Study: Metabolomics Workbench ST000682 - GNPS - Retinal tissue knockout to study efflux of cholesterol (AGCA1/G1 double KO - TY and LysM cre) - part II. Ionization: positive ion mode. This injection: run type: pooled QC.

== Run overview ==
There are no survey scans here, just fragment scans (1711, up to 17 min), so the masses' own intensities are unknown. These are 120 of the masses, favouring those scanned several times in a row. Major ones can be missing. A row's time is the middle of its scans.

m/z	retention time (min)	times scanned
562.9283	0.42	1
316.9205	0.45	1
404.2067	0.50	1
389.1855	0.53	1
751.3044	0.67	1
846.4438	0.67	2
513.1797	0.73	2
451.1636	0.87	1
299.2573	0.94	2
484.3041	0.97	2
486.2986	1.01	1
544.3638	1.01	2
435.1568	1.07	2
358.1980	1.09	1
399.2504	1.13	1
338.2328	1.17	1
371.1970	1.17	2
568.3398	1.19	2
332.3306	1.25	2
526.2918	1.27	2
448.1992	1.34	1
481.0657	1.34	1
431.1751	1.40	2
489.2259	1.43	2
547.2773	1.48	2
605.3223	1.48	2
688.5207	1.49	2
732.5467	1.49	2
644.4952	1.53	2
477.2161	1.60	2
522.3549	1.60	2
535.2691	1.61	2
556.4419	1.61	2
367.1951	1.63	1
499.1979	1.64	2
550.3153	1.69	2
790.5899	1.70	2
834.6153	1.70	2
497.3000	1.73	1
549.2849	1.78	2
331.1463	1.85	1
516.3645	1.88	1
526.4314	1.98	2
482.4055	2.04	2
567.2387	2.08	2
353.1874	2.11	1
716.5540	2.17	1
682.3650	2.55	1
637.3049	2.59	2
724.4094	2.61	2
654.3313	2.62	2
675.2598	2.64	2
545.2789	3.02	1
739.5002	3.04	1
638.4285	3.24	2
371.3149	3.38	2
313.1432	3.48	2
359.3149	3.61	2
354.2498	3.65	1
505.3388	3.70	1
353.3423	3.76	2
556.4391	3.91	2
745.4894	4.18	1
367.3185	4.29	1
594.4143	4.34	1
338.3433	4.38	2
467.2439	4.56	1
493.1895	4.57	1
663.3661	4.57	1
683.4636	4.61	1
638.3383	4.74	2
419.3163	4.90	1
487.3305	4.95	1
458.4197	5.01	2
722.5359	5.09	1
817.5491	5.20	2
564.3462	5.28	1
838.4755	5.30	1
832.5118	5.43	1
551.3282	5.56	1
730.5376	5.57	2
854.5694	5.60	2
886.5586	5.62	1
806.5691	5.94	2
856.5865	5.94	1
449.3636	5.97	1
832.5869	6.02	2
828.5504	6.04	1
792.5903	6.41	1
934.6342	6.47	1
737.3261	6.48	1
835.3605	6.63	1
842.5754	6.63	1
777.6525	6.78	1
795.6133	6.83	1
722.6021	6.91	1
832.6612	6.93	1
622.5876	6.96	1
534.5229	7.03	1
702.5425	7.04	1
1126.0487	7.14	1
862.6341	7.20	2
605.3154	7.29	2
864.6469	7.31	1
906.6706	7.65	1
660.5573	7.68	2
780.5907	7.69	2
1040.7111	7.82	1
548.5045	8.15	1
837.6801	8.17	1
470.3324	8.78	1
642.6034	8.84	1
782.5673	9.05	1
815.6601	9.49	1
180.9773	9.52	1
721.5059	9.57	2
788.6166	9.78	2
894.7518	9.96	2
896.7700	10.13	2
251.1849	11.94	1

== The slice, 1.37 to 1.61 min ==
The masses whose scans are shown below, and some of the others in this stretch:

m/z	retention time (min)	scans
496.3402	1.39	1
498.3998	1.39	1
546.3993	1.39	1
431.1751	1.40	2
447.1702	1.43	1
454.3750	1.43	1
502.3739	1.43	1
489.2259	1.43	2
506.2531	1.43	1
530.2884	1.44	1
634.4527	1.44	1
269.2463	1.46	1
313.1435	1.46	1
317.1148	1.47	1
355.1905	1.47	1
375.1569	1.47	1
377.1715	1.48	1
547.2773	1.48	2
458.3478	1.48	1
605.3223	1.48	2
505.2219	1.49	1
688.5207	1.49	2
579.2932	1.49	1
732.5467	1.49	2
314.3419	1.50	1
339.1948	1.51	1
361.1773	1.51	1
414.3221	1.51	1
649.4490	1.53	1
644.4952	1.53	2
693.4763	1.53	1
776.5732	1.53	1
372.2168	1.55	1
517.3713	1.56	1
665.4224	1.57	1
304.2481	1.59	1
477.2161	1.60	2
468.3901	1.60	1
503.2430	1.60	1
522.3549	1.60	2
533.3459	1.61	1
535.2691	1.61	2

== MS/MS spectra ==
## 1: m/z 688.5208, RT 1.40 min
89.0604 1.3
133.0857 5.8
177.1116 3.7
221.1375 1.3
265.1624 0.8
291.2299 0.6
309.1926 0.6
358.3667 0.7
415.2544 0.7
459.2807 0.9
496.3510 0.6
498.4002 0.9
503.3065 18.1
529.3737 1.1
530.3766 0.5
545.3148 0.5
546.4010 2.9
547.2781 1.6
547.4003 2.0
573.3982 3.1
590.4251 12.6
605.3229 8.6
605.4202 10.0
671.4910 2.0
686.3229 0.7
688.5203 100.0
Ion formula probably C34H74NO12+. This scan alone may not settle the call. Estimated probability 0.75.
Peaks: 688.5203 C34H74NO12+ precursor | 671.4910 C34H71O12+ | 590.4251 C31H60NO9+ | 503.3065 C22H47O12+ | 459.2807 C20H43O11+ | 415.2544 C18H39O10+ | 221.1375 C10H21O5+ | 177.1116 C8H17O4+ | 133.0857 C6H13O3+ | 89.0604 C4H9O2+

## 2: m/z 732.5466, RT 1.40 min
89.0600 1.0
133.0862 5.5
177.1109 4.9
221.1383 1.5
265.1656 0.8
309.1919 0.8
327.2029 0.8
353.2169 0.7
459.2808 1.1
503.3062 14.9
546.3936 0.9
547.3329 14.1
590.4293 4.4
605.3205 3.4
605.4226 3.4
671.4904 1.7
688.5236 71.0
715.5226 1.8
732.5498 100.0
Ion formula probably C36H78NO13+. This scan alone may not settle the call.

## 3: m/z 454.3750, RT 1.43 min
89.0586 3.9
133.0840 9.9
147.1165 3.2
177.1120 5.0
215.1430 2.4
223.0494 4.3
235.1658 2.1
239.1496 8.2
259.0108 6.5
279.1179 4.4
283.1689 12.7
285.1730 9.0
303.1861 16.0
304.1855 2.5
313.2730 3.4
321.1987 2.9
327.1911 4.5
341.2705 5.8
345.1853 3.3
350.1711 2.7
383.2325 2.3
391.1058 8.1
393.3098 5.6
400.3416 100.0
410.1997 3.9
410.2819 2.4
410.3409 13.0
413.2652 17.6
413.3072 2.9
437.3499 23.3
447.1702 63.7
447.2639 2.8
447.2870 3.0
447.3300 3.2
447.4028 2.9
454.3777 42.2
Neutral losses: NH3 to 437.3499, 3 H2O to 400.3416.

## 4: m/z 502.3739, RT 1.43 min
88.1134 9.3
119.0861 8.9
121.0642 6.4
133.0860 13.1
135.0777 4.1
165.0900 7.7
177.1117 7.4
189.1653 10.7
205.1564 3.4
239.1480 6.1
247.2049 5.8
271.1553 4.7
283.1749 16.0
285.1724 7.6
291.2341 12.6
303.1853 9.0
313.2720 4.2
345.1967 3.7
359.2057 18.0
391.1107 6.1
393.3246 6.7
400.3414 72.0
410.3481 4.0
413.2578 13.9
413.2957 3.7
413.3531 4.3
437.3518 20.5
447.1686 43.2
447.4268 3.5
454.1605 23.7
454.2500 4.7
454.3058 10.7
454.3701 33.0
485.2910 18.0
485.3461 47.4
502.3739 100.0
Ion formula probably C27H52NO7+. Estimated probability 0.59.
Chance of each structure for C27H48O7 [M+NH4]+: 0.20 CCCCCCCCCc1ccc(OCCOCCOCCOCCOCCOCCO)cc1 | 0.06 CCCCCCCCCc1ccccc1OCCOCCOCCOCCOCCOCCO | 0.74 other
Peaks: 502.3739 C27H52NO7+ precursor | 485.3461 C27H49O7+ | 437.3518 C26H47NO4+• | 400.3414 C23H46NO4+ | 359.2057 C18H31O7+ | 313.2720 C19H37O3+ | 283.1749 C12H27O7+ | 271.1553 C14H23O5+ | 247.2049 C17H27O+ | 239.1480 C10H23O6+ | 189.1653 C14H21+ | 121.0642 C8H9O+ | 119.0861 C9H11+

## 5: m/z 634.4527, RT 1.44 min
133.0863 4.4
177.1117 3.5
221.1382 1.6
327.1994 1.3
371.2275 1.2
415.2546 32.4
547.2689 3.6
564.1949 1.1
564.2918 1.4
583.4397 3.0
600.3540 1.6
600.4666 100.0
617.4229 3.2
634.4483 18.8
Ion formula probably C33H64NO10+. This scan alone may not settle the call. Some main peaks are unassigned, so the spectrum may be mixed.

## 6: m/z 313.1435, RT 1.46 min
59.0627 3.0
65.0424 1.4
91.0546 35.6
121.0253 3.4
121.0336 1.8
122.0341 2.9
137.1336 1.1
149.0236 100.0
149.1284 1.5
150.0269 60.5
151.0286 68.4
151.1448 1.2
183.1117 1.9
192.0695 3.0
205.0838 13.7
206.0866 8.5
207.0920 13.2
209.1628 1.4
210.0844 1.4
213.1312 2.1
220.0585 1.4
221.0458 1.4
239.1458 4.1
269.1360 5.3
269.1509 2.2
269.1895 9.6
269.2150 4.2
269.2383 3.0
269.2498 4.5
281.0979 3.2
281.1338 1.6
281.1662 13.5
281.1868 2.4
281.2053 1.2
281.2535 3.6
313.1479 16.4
The ion is C19H21O4+. This scan alone may not settle the call. Some main peaks are unassigned, so the spectrum may be mixed.

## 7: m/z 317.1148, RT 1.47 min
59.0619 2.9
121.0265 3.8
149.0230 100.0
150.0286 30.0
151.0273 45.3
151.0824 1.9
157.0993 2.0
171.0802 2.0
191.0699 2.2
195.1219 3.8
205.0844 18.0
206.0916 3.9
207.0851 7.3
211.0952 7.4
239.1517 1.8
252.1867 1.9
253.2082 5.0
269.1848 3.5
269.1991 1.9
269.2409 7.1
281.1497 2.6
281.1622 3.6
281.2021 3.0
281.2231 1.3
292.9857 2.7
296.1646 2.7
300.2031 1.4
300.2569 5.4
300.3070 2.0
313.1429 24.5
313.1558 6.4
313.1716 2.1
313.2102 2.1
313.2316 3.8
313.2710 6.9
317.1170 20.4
[M+K]+ of C16H22O4; probably Dibutyl phthalate, CCCCOC(=O)c1ccccc1C(=O)OCCCC or a near isomer.

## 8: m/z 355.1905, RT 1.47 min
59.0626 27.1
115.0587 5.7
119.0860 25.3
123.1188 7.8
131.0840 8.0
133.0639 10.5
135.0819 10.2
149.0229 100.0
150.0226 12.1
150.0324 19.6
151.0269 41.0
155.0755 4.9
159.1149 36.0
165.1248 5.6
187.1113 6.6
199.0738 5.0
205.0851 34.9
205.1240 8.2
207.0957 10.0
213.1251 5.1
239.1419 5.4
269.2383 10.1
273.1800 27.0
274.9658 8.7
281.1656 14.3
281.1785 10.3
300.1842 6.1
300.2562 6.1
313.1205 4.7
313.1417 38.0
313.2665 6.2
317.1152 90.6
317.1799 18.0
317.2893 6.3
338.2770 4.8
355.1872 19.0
Ion formula probably C22H27O4+.

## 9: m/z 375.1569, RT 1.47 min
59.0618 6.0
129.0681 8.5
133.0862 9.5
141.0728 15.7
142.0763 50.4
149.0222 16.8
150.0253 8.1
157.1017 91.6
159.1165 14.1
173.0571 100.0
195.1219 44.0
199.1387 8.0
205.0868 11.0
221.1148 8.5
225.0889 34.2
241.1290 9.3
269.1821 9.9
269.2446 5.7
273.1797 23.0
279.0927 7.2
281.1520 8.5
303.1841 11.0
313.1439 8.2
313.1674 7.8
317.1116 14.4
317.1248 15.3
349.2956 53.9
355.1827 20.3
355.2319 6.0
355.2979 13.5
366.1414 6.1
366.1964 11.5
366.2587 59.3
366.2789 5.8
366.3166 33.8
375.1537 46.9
Fragments with one fitting formula: 159.1165 C12H15+, 157.1017 C12H13+.

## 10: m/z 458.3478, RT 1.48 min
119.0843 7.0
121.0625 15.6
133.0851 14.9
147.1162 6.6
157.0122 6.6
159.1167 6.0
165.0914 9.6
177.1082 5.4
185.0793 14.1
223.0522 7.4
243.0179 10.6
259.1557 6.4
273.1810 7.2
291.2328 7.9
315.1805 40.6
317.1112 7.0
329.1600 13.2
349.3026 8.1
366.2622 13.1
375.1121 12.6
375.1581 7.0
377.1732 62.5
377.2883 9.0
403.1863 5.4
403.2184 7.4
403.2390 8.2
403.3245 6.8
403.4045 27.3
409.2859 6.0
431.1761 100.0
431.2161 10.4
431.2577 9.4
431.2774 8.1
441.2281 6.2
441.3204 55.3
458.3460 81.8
The ion is C25H48NO6+. This scan alone may not settle the call. Some main peaks are unassigned, so the spectrum may be mixed.

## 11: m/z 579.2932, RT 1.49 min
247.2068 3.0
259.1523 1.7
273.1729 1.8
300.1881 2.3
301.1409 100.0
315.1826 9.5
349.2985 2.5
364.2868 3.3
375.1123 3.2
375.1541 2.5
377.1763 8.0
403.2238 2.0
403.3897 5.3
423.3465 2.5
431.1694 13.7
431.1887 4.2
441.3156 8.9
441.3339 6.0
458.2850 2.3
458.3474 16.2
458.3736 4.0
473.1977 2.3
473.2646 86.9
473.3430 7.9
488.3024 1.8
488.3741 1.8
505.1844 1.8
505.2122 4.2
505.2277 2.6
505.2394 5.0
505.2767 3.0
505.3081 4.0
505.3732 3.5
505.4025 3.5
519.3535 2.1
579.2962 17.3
Ion formula probably C32H44NaO8+. Estimated probability 0.79.
Peaks: 579.2962 C32H44NaO8+ precursor | 473.2646 C29H38NaO4+ | 377.1763 C24H25O4+ | 315.1826 C16H27O6+ | 301.1409 C16H22NaO4+

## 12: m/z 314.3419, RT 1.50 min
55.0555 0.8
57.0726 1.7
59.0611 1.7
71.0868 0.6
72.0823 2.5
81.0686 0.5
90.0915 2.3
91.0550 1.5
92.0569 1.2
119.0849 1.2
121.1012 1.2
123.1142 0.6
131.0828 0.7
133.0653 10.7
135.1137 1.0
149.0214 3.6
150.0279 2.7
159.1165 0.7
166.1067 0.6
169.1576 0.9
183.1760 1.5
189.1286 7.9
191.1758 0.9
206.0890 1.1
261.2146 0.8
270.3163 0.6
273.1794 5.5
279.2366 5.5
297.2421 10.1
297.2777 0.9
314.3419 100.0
Fragments with one fitting formula: 91.0550 C7H7+, 90.0915 C4H12NO+, 59.0611 C2H7N2+.

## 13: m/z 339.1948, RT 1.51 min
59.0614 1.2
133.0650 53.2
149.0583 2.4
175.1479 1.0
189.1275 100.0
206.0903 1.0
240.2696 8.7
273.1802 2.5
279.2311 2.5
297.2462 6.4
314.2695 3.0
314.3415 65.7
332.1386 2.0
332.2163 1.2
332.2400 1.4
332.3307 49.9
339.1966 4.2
Ion formula probably C22H27O3+. Estimated probability 0.83.
Peaks: 339.1966 C22H27O3+ precursor | 189.1275 C13H17O+ | 133.0650 C9H9O+

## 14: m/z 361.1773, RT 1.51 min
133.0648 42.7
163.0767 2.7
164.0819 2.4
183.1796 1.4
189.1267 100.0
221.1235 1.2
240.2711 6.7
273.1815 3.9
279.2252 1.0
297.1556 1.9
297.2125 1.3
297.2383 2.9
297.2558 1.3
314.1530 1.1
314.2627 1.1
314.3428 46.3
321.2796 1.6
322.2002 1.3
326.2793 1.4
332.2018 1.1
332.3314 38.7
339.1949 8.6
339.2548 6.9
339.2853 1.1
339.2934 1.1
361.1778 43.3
Ion formula probably C22H26NaO3+. Another ion of the same compound would help confirm this. Estimated probability 0.81.
Peaks: 361.1778 C22H26NaO3+ precursor | 189.1267 C13H17O+ | 133.0648 C9H9O+

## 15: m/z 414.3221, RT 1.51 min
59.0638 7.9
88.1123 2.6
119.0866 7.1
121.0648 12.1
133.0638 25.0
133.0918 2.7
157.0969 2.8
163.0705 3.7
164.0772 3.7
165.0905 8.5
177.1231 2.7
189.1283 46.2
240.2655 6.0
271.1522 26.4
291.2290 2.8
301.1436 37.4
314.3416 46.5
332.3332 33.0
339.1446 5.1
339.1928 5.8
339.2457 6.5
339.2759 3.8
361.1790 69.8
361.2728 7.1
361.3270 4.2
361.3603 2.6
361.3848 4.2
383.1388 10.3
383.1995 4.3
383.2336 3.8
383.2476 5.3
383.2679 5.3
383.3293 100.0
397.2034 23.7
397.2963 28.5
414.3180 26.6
Neutral losses: NH3 to 397.2963. Fragments with one fitting formula: 119.0866 C9H11+.

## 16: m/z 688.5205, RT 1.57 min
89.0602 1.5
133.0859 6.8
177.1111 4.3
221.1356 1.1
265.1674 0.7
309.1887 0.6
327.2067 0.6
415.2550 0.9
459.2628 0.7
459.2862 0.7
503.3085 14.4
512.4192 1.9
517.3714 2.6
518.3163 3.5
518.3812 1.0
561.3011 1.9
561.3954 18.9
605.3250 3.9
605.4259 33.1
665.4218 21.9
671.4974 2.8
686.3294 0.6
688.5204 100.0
Ion formula probably C34H74NO12+. This scan alone may not settle the call.

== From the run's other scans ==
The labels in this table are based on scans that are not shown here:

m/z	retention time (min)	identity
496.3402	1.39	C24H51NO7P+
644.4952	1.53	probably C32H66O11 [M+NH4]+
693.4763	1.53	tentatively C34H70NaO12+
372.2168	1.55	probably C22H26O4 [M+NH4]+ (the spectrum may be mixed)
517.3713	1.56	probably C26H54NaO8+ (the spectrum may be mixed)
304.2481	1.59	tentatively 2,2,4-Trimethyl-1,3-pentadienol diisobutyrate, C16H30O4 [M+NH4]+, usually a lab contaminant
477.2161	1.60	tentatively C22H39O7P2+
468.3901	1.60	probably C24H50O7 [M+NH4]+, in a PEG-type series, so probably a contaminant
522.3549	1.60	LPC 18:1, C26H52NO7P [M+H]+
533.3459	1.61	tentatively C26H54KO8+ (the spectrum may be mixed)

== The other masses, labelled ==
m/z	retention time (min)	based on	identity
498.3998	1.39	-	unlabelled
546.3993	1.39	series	probably an ethoxylated polymer, in a series 44.026 Da apart in neutral mass
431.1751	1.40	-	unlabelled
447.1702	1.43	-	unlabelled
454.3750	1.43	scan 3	unlabelled
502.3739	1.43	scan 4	tentatively C27H52NO7+, in a PEG-type series, so probably a contaminant
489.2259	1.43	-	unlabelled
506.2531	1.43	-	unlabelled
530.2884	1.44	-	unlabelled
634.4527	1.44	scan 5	tentatively C33H64NO10+ (the spectrum may be mixed), in a PEG-type series, so probably a contaminant
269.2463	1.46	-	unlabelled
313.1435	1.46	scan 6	probably C19H21O4+ (the spectrum may be mixed)
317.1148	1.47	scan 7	likely Dibutyl phthalate or an isomer, C16H22O4 [M+K]+, usually a lab contaminant
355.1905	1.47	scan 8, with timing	probably [M+H]+ of the molecule that gives 372.2168 (C22H26O4)
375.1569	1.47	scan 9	unlabelled
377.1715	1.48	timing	probably [M+Na]+ of the molecule that gives 372.2168 (C22H26O4)
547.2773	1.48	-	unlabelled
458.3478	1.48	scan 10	probably C25H48NO6+ (the spectrum may be mixed), in a PEG-type series, so probably a contaminant
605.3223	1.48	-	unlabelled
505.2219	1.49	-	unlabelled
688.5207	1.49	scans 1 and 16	tentatively C34H74NO12+
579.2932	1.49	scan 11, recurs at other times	tentatively C32H44NaO8+ (perhaps background, or a peak's tail)
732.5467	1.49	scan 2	tentatively C36H78NO13+
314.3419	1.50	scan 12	unlabelled
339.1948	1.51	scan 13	tentatively C22H27O3+
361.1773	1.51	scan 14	tentatively C22H26NaO3+
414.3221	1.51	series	probably an ethoxylated polymer, in a series 44.026 Da apart in neutral mass
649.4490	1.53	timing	probably [M+Na]+ of the molecule that gives 644.4952 (C32H66O11)
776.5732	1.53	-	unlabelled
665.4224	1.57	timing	probably [M+K]+ of the molecule that gives 644.4952 (C32H66O11)
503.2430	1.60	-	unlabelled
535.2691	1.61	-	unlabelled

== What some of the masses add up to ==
- At 1.53 min, 3 masses probably come from one molecule, C32H66O11: 644.4952 [M+NH4]+, 649.4490 [M+Na]+ and 665.4224 [M+K]+.
- At 1.55 min, 3 masses probably come from one molecule, C22H26O4: 372.2168 [M+NH4]+, 355.1905 [M+H]+ and 377.1715 [M+Na]+.